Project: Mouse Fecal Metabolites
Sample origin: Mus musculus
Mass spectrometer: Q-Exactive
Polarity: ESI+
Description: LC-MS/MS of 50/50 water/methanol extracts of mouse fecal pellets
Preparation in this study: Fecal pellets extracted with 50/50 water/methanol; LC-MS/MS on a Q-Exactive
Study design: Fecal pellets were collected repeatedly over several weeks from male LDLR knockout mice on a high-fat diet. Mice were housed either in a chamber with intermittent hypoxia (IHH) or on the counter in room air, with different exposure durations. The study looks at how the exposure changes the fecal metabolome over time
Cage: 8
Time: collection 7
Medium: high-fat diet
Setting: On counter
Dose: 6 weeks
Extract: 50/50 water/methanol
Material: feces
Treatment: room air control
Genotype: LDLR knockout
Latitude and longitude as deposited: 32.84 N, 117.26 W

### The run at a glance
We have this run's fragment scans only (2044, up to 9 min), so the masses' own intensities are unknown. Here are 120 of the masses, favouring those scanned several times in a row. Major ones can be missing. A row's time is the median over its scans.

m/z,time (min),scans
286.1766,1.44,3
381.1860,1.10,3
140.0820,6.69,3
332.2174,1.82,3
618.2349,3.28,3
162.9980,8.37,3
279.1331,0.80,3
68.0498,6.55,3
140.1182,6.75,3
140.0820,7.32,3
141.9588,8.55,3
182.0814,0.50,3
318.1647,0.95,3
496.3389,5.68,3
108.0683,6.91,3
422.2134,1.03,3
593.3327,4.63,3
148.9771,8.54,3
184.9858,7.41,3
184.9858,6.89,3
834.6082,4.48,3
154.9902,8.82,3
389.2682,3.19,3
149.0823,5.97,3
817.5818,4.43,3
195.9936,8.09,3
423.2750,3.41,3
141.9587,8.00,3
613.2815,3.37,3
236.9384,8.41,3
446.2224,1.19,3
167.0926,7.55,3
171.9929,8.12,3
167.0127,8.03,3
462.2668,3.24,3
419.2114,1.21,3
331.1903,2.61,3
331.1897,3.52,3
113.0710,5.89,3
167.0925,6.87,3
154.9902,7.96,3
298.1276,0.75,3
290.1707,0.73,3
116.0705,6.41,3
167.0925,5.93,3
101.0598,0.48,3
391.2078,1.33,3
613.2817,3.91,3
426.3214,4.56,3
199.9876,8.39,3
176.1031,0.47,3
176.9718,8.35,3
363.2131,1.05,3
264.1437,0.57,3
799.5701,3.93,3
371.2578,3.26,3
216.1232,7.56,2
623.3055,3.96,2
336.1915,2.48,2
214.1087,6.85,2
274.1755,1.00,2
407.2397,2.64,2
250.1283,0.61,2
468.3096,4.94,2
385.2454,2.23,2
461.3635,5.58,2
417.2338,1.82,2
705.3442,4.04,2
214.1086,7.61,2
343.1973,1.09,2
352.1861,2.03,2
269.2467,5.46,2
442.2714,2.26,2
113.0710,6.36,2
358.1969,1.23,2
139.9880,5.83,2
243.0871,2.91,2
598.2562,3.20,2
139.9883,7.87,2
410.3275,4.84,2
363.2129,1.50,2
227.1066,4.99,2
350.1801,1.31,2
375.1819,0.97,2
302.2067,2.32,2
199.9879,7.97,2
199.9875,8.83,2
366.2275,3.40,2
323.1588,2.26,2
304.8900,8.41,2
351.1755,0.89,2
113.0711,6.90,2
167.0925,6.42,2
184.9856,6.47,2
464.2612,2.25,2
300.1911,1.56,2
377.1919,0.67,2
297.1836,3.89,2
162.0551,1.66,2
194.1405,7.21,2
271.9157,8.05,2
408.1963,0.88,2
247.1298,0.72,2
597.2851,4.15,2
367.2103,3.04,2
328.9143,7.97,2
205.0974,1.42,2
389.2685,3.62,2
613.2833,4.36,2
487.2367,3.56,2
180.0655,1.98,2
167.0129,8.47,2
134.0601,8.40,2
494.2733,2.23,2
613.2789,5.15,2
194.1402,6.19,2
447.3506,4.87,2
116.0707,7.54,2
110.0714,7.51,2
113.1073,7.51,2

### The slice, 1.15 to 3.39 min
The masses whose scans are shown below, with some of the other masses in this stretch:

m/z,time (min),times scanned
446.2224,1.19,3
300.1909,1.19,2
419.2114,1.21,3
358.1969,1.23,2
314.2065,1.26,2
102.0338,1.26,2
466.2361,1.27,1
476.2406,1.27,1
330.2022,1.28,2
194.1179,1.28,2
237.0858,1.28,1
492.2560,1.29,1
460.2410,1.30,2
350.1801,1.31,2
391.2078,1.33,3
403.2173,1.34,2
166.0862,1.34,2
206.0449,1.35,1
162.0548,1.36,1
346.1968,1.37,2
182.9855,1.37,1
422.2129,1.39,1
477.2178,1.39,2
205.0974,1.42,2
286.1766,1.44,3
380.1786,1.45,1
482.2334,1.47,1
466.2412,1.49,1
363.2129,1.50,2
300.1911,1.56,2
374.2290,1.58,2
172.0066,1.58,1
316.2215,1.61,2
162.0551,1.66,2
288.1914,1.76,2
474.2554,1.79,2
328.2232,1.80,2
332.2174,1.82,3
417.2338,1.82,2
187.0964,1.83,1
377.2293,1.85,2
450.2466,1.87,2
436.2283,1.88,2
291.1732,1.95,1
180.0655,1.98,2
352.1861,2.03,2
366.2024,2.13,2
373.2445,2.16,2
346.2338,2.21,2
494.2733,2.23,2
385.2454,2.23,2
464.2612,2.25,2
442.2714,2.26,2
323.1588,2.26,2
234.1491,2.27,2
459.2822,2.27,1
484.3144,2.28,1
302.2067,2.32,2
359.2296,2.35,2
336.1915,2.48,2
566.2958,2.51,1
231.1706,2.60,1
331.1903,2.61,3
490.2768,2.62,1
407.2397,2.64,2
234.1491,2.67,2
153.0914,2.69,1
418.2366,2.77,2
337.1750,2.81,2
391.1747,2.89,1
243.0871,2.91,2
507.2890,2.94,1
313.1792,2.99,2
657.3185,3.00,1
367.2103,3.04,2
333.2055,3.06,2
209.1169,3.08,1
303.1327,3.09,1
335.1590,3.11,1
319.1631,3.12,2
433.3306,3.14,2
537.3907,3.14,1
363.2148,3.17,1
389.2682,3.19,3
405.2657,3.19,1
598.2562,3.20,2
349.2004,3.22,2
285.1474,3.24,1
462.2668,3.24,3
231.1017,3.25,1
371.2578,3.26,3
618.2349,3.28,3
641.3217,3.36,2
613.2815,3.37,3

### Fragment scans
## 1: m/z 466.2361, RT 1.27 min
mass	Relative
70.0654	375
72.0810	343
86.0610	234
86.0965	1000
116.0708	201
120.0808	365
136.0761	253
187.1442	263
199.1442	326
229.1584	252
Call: Low-mass fragments fit 120.0808 C8H10N+, 116.0708 C5H10NO2+, 86.0965 C5H12N+, 86.0610 C4H8NO+, 72.0810 C4H10N+, 70.0654 C4H8N+. Often a marker: 120.0808 (phenylalanine immonium), 86.0965 (leucine or isoleucine immonium), 70.0654 (proline immonium); isomers are possible.

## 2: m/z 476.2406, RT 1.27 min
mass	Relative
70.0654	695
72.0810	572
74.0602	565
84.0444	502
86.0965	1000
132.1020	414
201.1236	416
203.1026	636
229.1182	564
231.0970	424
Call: Low-mass fragments fit 86.0965 C5H12N+, 84.0444 C4H6NO+, 74.0602 C3H8NO+, 72.0810 C4H10N+, 70.0654 C4H8N+. Often a marker: 86.0965 (leucine or isoleucine immonium), 84.0444 (glutamate or glutamine fragment), 70.0654 (proline immonium); isomers are possible.

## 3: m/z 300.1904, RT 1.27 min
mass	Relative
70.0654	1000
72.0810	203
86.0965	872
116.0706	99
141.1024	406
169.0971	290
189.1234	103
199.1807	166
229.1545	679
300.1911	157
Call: [M+H]+ of C14H25N3O4; a weak lead is Ala-Pro-Ile, CCC(C)C(NC(=O)C1CCCN1C(=O)C(C)N)C(=O)O or something close to it. Confidence 0.51. Class: Carboxylic acids and derivatives.
Assigned peaks:
  300.1911: C14H26N3O4+ (precursor)
  229.1545: C11H21N2O3+ loss of C3H5NO
  199.1807: C11H23N2O+
  189.1234: C8H17N2O3+
  169.0971: C8H13N2O2+
  141.1024: C7H13N2O+
  116.0706: C5H10NO2+
  86.0965: C5H12N+
  72.0810: C4H10N+
  70.0654: C4H8N+
Possible structures for C14H25N3O4 [M+H]+ (probability):
  Ala-Pro-Ile, CCC(C)C(NC(=O)C1CCCN1C(=O)C(C)N)C(=O)O: 0.11
  Ala-Pro-Leu, CC(C)CC(NC(=O)C1CCCN1C(=O)C(C)N)C(=O)O: 0.05
  none of these: 0.84

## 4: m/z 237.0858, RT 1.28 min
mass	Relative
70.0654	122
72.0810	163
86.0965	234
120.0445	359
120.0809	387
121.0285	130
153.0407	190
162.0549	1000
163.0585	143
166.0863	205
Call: [M+H]+ of C11H12N2O4, probably 2-[(4-acetamidobenzoyl)amino]acetic acid, CC(=O)Nc1ccc(C(=O)NCC(=O)O)cc1. Confidence 0.71. Class: Benzene and substituted derivatives.
Assigned peaks:
  166.0863: C9H12NO2+ loss of C2HNO2
  162.0549: C9H8NO2+ (piece *C(=O)c1ccc(NC(C)=O)cc1)
  121.0285: C7H5O2+
  120.0809: C8H10N+
  120.0445: C7H6NO+
  70.0654: C4H8N+
Possible structures for C11H12N2O4 [M+H]+ (probability):
  2-[(4-acetamidobenzoyl)amino]acetic acid, CC(=O)Nc1ccc(C(=O)NCC(=O)O)cc1: 0.71
  none of these: 0.29

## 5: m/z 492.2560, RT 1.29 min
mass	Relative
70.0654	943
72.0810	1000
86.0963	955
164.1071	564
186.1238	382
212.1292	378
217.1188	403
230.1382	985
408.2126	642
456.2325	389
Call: Formula candidates: C24H39NNaO8+ 0.12. Low-mass fragments fit 86.0963 C5H12N+, 72.0810 C4H10N+, 70.0654 C4H8N+. Often a marker: 86.0963 (leucine or isoleucine immonium), 70.0654 (proline immonium); isomers are possible.

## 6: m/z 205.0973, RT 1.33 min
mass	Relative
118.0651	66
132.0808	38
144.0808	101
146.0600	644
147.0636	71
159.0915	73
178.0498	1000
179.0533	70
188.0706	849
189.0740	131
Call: [M+H]+ of C11H12N2O2, probably Tryptophan, NC(Cc1c[nH]c2ccccc12)C(=O)O. Confidence 0.88. Class: Indoles and derivatives.
Assigned peaks:
  188.0706: C11H10NO2+ loss of NH3
  159.0915: C10H11N2+ tryptophan immonium
  146.0600: C9H8NO+ loss of C2H5NO
  144.0808: C10H10N+ loss of CH3NO2
  118.0651: C8H8N+ (piece *c1c[nH]c2ccccc12)
Possible structures for C11H12N2O2 [M+H]+ (probability):
  Tryptophan, NC(Cc1c[nH]c2ccccc12)C(=O)O: 0.88
  none of these: 0.12

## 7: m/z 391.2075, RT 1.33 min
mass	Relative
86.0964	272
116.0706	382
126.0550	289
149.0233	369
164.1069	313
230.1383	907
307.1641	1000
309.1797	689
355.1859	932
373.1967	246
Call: C17H31N2O8+; most likely C17H30N2O8 as [M+H]+. No structure assigned. Confidence 0.89. Class: Carboxylic acids and derivatives.
Assigned peaks:
  373.1967: C17H29N2O7+ loss of H2O
  355.1859: C17H27N2O6+ loss of 2 H2O
  309.1797: C16H25N2O4+
  307.1641: C16H23N2O4+
  230.1383: C11H20NO4+
  164.1069: C10H14NO+
  149.0233: C8H5O3+
  126.0550: C6H8NO2+
  116.0706: C5H10NO2+
  86.0964: C5H12N+
Possible structures for C17H30N2O8 [M+H]+ (probability):
  CC(C)CC(NCC(=O)C(O)C(O)C(O)CO)C(=O)N1CCCC1C(=O)O (in silico): 0.17
  CCC(C)C(NCC(=O)C(O)C(O)C(O)CO)C(=O)N1CCCC1C(=O)O (in silico): 0.03
  none of these: 0.80

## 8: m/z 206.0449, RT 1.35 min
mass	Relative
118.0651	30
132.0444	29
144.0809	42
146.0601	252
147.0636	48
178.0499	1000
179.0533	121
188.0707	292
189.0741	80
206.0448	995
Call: [M+H]+ of C10H7NO4, probably xanthurenic acid, O=C(O)c1cc(O)c2cccc(O)c2n1. Confidence 0.75.
Assigned peaks:
  206.0448: C10H8NO4+ (precursor)
  178.0499: C9H8NO3+ loss of CO
Possible structures for C10H7NO4 [M+H]+ (probability):
  xanthurenic acid, O=C(O)c1cc(O)c2cccc(O)c2n1: 0.75
  none of these: 0.25

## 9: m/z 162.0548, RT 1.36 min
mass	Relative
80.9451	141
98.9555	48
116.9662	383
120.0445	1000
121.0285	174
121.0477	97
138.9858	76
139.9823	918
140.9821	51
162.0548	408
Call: [M+H-H2O]+ of C9H9NO3, probably 4-Acetamidobenzoic acid, CC(=O)Nc1ccc(C(=O)O)cc1.

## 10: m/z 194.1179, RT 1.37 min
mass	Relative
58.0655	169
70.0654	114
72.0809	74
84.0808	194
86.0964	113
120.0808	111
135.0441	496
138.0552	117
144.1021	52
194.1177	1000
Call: C11H16NO2+; most likely C11H15NO2 as [M+H]+. No structure assigned. Confidence 0.85.
Assigned peaks:
  194.1177: C11H16NO2+ (precursor)
  144.1021: C7H14NO2+ loss of C4H2
  138.0552: C7H8NO2+ loss of C4H8
  135.0441: C8H7O2+ loss of C3H9N
  120.0808: C8H10N+ loss of C3H6O2
  86.0964: C5H12N+
  84.0808: C5H10N+
  72.0809: C4H10N+
  70.0654: C4H8N+
  58.0655: C3H8N+
Possible structures for C11H15NO2 [M+H]+ (probability):
  Butyl 4-aminobenzoate, CCCCOC(=O)c1ccc(N)cc1: 0.20
  4-(Butylamino)benzoic acid, CCCCNc1ccc(C(=O)O)cc1: 0.06
  none of these: 0.74

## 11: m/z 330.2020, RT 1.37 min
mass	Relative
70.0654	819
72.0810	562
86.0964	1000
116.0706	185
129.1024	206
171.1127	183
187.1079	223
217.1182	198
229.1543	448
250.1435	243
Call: C15H28N3O5+; most likely C15H27N3O5 as [M+H]+. No structure assigned. Confidence 0.85.
Assigned peaks:
  250.1435: C14H20NO3+
  229.1543: C11H21N2O3+
  217.1182: C9H17N2O4+
  187.1079: C8H15N2O3+
  171.1127: C8H15N2O2+
  129.1024: C6H13N2O+
  116.0706: C5H10NO2+
  86.0964: C5H12N+
  72.0810: C4H10N+
  70.0654: C4H8N+

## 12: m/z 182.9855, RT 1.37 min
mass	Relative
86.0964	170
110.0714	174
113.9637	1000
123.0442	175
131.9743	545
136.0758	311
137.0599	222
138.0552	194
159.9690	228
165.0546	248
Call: Reads as iron adduct ion (FeC5H7N2O2+). Confidence 0.95.

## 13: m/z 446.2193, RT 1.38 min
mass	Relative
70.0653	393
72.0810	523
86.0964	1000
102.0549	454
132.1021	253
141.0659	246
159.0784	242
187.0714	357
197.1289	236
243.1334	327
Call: Low-mass fragments fit 102.0549 C4H8NO2+, 86.0964 C5H12N+, 72.0810 C4H10N+, 70.0653 C4H8N+. Often a marker: 86.0964 (leucine or isoleucine immonium), 70.0653 (proline immonium); isomers are possible.

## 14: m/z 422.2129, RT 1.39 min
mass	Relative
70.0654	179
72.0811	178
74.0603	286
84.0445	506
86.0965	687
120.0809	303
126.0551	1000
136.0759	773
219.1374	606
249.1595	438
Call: Formula candidates: C17H32N3O9+ 0.09. Low-mass fragments fit 120.0809 C8H10N+, 86.0965 C5H12N+, 84.0445 C4H6NO+, 74.0603 C3H8NO+, 72.0811 C4H10N+, 70.0654 C4H8N+. Often a marker: 120.0809 (phenylalanine immonium), 86.0965 (leucine or isoleucine immonium), 84.0445 (glutamate or glutamine fragment); isomers are possible.

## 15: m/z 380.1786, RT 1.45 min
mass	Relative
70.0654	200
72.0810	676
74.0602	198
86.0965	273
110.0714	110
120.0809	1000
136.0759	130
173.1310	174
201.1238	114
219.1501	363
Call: Likely Val-Phe-Asp, CC(C)C(N)C(=O)NC(Cc1ccccc1)C(=O)NC(CC(=O)O)C(=O)O or a close isomer (C18H25N3O6, [M+H]+). Confidence 0.71. Class: Polypeptides.
Assigned peaks:
  219.1501: C13H19N2O+
  201.1238: C9H17N2O3+
  136.0759: C8H10NO+
  120.0809: C8H10N+
  110.0714: C5H8N3+
  86.0965: C5H12N+
  74.0602: C3H8NO+
  72.0810: C4H10N+
  70.0654: C4H8N+

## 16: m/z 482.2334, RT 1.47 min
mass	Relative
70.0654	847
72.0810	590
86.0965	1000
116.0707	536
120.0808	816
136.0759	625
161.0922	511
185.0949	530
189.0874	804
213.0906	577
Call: Formula candidates: C19H36N3O11+ 0.11. Low-mass fragments fit 120.0808 C8H10N+, 116.0707 C5H10NO2+, 86.0965 C5H12N+, 72.0810 C4H10N+, 70.0654 C4H8N+. Often a marker: 120.0808 (phenylalanine immonium), 86.0965 (leucine or isoleucine immonium), 70.0654 (proline immonium); isomers are possible.

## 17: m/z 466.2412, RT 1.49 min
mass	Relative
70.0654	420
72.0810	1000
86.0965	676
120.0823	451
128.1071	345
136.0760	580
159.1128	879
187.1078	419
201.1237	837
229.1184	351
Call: Low-mass fragments fit 86.0965 C5H12N+, 72.0810 C4H10N+, 70.0654 C4H8N+. Often a marker: 86.0965 (leucine or isoleucine immonium), 70.0654 (proline immonium); isomers are possible.

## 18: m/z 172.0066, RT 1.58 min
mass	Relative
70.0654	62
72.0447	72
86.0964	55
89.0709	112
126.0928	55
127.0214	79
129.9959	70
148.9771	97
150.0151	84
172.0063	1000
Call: Losses from the precursor: C2H2O to 129.9959.

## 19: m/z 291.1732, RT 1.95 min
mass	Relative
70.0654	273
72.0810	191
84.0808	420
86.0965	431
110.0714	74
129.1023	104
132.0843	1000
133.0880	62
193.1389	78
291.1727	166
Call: C13H27N2O3S+; most likely C13H26N2O3S as [M+H]+. No structure assigned. Confidence 0.93. Class: Carboxylic acids and derivatives.
Assigned peaks:
  291.1727: C13H27N2O3S+ (precursor)
  132.0843: C6H14NS+
  129.1023: C6H13N2O+
  86.0965: C5H12N+
  84.0808: C5H10N+
  72.0810: C4H10N+
  70.0654: C4H8N+

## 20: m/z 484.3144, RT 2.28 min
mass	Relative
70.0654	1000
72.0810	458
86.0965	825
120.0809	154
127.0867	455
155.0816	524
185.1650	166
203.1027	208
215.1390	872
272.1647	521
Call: C23H42N5O6+; most likely C23H41N5O6 as [M+H]+. No structure assigned. Confidence 0.96.
Assigned peaks:
  215.1390: C10H19N2O3+
  203.1027: C8H15N2O4+
  185.1650: C10H21N2O+
  155.0816: C7H11N2O2+
  127.0867: C6H11N2O+
  120.0809: C8H10N+
  86.0965: C5H12N+
  72.0810: C4H10N+
  70.0654: C4H8N+
Possible structures for C23H41N5O6 [M+H]+ (probability):
  CC(C)CC(NC(=O)C(N)C(C)C)C(=O)NCC(=O)N1CCCC1C(=O)NC(C(=O)O)C(C)C: 0.47
  CCC(C)C(NC(=O)C(N)C(C)C)C(=O)NCC(=O)N1CCCC1C(=O)NC(C(=O)O)C(C)C (in silico): 0.04
  CCC(C)C(N)C(=O)NC(C(=O)NCC(=O)N1CCCC1C(=O)NC(C(=O)O)C(C)C)C(C)C (in silico): 0.04
  none of these: 0.45

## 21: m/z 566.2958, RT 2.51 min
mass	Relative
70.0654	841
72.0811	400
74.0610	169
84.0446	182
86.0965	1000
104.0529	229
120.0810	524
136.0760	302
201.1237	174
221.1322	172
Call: Low-mass fragments fit 120.0810 C8H10N+, 86.0965 C5H12N+, 84.0446 C4H6NO+, 74.0610 C3H8NO+, 72.0811 C4H10N+, 70.0654 C4H8N+. Often a marker: 120.0810 (phenylalanine immonium), 86.0965 (leucine or isoleucine immonium), 84.0446 (glutamate or glutamine fragment); isomers are possible.

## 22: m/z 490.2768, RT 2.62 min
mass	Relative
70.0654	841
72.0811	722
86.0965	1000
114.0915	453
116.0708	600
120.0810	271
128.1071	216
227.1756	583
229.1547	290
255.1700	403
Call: C22H40N3O9+; most likely C22H39N3O9 as [M+H]+. No structure assigned. Confidence 0.90. Class: Carboxylic acids and derivatives.
Assigned peaks:
  255.1700: C13H23N2O3+
  229.1547: C11H21N2O3+
  227.1756: C12H23N2O2+
  128.1071: C7H14NO+
  120.0810: C8H10N+
  116.0708: C5H10NO2+
  114.0915: C6H12NO+
  86.0965: C5H12N+
  72.0811: C4H10N+
  70.0654: C4H8N+

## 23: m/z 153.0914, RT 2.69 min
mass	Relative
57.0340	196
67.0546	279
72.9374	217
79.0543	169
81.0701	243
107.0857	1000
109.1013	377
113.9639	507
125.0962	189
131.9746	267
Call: The ion is C9H13O2+. Confidence 1.00.
Assigned peaks:
  125.0962: C8H13O+ loss of CO
  109.1013: C8H13+ loss of CO2
  107.0857: C8H11+ loss of CH2O2
  81.0701: C6H9+ loss of C3H4O2
  79.0543: C6H7+ loss of C3H6O2
  67.0546: C5H7+ loss of C4H6O2
  57.0340: C3H5O+ loss of C6H8O

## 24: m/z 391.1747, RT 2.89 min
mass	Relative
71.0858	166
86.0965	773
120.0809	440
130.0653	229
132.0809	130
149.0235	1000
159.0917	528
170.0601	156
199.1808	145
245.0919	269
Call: Level 3: C22H22N4O3 | [M+H]+ | H-trp-trp-oh or isomer | NC(Cc1c[nH]c2ccccc12)C(=O)NC(Cc1c[nH]c2ccccc12)C(=O)O.
Assigned peaks:
  245.0919: C13H13N2O3+
  170.0601: C11H8NO+
  159.0917: C10H11N2+
  149.0235: C8H5O3+
  132.0809: C9H10N+
  130.0653: C9H8N+
  120.0809: C8H10N+
  86.0965: C5H12N+
  71.0858: C5H11+

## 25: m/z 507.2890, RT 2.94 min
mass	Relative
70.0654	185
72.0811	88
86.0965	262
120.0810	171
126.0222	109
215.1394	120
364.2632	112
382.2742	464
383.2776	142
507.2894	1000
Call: The ion is C27H43N2O5S+. Another ion of the same compound would help confirm this. Confidence 0.93.
Assigned peaks:
  507.2894: C27H43N2O5S+ (precursor)
  382.2742: C25H36NO2+
  364.2632: C25H34NO+
  215.1394: C10H19N2O3+
  126.0222: C2H8NO3S+
  120.0810: C8H10N+
  86.0965: C5H12N+
  72.0811: C4H10N+
  70.0654: C4H8N+

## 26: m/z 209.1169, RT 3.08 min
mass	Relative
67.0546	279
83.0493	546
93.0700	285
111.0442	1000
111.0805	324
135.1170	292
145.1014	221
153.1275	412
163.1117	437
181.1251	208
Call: The ion is C12H17O3+. Confidence 1.00.
Assigned peaks:
  163.1117: C11H15O+ loss of CH2O2
  153.1275: C10H17O+ loss of C2O2
  145.1014: C11H13+ loss of CH2O2 + H2O
  135.1170: C10H15+ loss of C2H2O3
  111.0805: C7H11O+ loss of C5H6O2
  111.0442: C6H7O2+ loss of C6H10O
  93.0700: C7H9+
  83.0493: C5H7O+
  67.0546: C5H7+

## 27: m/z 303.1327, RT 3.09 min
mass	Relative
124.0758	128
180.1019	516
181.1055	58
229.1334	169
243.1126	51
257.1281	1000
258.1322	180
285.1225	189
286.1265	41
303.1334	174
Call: C16H19N2O4+; most likely C16H18N2O4 as [M+H]+. No structure assigned. Confidence 0.92.
Assigned peaks:
  303.1334: C16H19N2O4+ (precursor)
  285.1225: C16H17N2O3+ loss of H2O
  257.1281: C15H17N2O2+ loss of CH2O2
  243.1126: C14H15N2O2+ loss of C2H4O2
  229.1334: C14H17N2O+ loss of C2H2O3
  180.1019: C10H14NO2+
  124.0758: C7H10NO+
Possible structures for C16H18N2O4 [M+H]+ (probability):
  C=CC1=C(C)C(=CC2=C(C)C(CCC(=O)O)C(=O)N2)NC1=O: 0.17
  none of these: 0.83

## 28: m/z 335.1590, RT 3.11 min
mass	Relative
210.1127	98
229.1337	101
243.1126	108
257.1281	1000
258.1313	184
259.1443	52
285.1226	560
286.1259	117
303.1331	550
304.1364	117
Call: C17H23N2O5+; most likely C17H22N2O5 as [M+H]+. No structure assigned. Confidence 0.98.
Assigned peaks:
  303.1331: C16H19N2O4+ loss of CH4O
  285.1226: C16H17N2O3+
  259.1443: C15H19N2O2+ loss of C2H4O3
  257.1281: C15H17N2O2+ loss of C2H6O3
  243.1126: C14H15N2O2+ loss of C3H8O3
  229.1337: C14H17N2O+
  210.1127: C11H16NO3+

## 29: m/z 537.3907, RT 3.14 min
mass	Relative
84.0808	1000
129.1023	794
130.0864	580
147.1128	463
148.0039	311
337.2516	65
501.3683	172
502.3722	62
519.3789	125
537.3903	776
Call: C30H53N2O6+; most likely C30H52N2O6 as [M+H]+. No structure assigned. Confidence 0.98. Class: Steroids and steroid derivatives.
Assigned peaks:
  537.3903: C30H53N2O6+ (precursor)
  519.3789: C30H51N2O5+ loss of H2O
  501.3683: C30H49N2O4+ loss of 2 H2O
  147.1128: C6H15N2O2+
  130.0864: C6H12NO2+
  129.1023: C6H13N2O+
  84.0808: C5H10N+
Possible structures for C30H52N2O6 [M+H]+ (probability):
  Lys-bMCA, CC(CCC(=O)NC(CCCCN)C(=O)O)C1CCC2C3C(O)C(O)C4CC(O)CCC4(C)C3CCC12C (in silico): 0.07
  Lys-CA, CC(CCC(=O)NC(CCCCN)C(=O)O)C1CCC2C3C(O)CC4CC(O)CCC4(C)C3CC(O)C12C: 0.05
  none of these: 0.88

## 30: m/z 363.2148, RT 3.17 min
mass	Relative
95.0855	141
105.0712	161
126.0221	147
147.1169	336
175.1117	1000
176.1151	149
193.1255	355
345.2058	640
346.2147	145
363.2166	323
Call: The ion is C21H31O5+. Confidence 1.00.
Assigned peaks:
  363.2166: C21H31O5+ (precursor)
  346.2147: C21H30O4+•
  345.2058: C21H29O4+ loss of H2O
  175.1117: C12H15O+
  147.1169: C11H15+
  105.0712: C8H9+
  95.0855: C7H11+

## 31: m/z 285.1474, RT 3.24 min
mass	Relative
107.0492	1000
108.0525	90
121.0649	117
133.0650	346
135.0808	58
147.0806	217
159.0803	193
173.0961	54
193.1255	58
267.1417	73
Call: The ion is C18H21O3+. Confidence 1.00.
Assigned peaks:
  173.0961: C12H13O+
  159.0803: C11H11O+
  147.0806: C10H11O+
  135.0808: C9H11O+
  133.0650: C9H9O+
  121.0649: C8H9O+
  107.0492: C7H7O+

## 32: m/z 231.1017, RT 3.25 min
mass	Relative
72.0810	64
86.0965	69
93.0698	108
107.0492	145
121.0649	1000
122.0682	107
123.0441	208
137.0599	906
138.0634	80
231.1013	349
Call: Level 3: C14H14O3 | [M+H]+ | Dihydroresveratrol or isomer | c1(O)cc(O)cc(CCc2ccc(O)cc2)c1. Compound class: Stilbenes.
Assigned peaks:
  231.1013: C14H15O3+ (precursor)
  137.0599: C8H9O2+ loss of C6H6O
  121.0649: C8H9O+
  107.0492: C7H7O+

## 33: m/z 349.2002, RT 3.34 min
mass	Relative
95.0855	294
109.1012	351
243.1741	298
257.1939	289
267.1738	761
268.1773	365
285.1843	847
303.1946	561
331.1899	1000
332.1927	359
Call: C20H29O5+; most likely C20H28O5 as [M+H]+. No structure assigned. Confidence 0.98. Class: Prenol lipids.
Assigned peaks:
  331.1899: C20H27O4+ loss of H2O
  303.1946: C19H27O3+ loss of CH2O2
  285.1843: C19H25O2+ loss of CH2O2 + H2O
  267.1738: C19H23O+
  243.1741: C17H23O+
  109.1012: C8H13+
  95.0855: C7H11+

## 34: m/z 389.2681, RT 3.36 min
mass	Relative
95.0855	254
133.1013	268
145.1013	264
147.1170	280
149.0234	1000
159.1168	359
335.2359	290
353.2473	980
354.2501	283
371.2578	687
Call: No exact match. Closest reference: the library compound, CC(CCC(=O)O)C1CCC2C3CC(=O)C4CC(O)CCC4(C)C3CCC12C ([M+H-H2O]+ 373.2737), shifted by +15.9949 (+O). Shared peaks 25, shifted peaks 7. Ion formula C24H37O4+. Treat the relationship as a lead only.
Assigned peaks:
  371.2578: C24H35O3+ loss of H2O
  353.2473: C24H33O2+ loss of 2 H2O
  335.2359: C24H31O+ loss of 3 H2O
  159.1168: C12H15+
  147.1170: C11H15+
  145.1013: C11H13+
  133.1013: C10H13+
  95.0855: C7H11+

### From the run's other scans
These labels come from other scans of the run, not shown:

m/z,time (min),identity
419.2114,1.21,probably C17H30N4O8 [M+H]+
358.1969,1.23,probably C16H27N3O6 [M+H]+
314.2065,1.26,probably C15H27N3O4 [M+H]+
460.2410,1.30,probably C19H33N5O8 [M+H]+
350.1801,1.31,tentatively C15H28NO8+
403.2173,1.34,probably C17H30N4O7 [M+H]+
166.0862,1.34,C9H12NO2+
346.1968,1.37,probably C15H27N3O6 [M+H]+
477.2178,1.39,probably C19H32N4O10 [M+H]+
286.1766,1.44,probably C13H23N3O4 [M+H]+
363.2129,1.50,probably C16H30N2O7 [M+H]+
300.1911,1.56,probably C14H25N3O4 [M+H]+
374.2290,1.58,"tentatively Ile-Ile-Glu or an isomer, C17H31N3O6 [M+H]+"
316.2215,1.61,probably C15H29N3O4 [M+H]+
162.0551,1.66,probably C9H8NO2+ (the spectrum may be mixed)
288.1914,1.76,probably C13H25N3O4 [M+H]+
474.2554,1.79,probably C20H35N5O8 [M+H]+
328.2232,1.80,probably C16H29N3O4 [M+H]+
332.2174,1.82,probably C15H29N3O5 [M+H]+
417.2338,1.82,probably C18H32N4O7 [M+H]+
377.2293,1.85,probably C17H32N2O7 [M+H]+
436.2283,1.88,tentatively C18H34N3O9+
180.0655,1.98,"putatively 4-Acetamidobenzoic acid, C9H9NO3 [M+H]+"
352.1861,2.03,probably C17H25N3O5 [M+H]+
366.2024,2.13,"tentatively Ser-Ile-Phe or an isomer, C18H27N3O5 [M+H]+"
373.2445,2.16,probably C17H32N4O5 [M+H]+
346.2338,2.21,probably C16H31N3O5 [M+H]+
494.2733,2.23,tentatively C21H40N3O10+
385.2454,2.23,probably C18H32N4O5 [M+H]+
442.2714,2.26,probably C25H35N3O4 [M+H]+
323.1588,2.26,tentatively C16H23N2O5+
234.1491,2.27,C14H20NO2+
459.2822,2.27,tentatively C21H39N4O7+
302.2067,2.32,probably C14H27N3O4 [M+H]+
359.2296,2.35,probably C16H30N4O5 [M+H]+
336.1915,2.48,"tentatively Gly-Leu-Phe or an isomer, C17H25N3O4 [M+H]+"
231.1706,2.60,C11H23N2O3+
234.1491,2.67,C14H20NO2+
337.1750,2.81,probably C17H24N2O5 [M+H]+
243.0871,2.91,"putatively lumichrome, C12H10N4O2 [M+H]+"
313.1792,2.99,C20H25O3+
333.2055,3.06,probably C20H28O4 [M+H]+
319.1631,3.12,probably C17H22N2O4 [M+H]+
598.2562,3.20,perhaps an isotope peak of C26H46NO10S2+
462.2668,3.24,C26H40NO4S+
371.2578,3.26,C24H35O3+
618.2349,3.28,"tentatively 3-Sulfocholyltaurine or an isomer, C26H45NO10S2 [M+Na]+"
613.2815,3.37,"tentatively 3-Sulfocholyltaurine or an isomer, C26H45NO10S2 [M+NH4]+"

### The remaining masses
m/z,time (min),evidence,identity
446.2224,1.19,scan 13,not assigned
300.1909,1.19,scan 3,"tentatively Ala-Pro-Ile or an isomer, C14H25N3O4 [M+H]+"
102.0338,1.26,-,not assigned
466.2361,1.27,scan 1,not assigned
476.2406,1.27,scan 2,not assigned
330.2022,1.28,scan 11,probably C15H27N3O5 [M+H]+
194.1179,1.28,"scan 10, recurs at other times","probably C11H15NO2 [M+H]+ (perhaps background, or a peak's tail)"
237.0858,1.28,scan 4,"likely 2-[(4-acetamidobenzoyl)amino]acetic acid, C11H12N2O4 [M+H]+"
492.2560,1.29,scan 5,not assigned
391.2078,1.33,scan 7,probably C17H30N2O8 [M+H]+
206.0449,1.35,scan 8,"likely xanthurenic acid, C10H7NO4 [M+H]+"
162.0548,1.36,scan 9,"likely 4-Acetamidobenzoic acid, C9H9NO3 [M+H-H2O]+"
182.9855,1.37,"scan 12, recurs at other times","probably an iron adduct ion (perhaps background, or a peak's tail)"
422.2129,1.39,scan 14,not assigned
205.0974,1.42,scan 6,"likely Tryptophan, C11H12N2O2 [M+H]+"
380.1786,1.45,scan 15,"likely Val-Phe-Asp or an isomer, C18H25N3O6 [M+H]+"
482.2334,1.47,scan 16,not assigned
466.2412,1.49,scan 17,not assigned
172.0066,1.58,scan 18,not assigned
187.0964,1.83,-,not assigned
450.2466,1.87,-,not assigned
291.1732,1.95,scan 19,probably C13H26N2O3S [M+H]+
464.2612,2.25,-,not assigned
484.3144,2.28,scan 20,probably C23H41N5O6 [M+H]+
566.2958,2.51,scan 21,not assigned
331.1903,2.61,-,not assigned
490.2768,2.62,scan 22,probably C22H39N3O9 [M+H]+
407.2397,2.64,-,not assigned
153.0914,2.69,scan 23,C9H13O2+
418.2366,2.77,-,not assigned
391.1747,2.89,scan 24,"tentatively H-trp-trp-oh or an isomer, C22H22N4O3 [M+H]+"
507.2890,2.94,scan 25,probably C27H43N2O5S+
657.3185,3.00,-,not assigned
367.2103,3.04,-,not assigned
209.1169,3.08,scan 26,C12H17O3+
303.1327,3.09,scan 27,probably C16H18N2O4 [M+H]+
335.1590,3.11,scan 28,probably C17H22N2O5 [M+H]+
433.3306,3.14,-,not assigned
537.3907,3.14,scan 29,probably C30H52N2O6 [M+H]+
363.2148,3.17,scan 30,C21H31O5+
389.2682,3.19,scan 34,C24H37O4+
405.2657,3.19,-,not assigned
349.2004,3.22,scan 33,probably C20H28O5 [M+H]+
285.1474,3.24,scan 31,C18H21O3+
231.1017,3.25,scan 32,"tentatively Dihydroresveratrol or an isomer, C14H14O3 [M+H]+"
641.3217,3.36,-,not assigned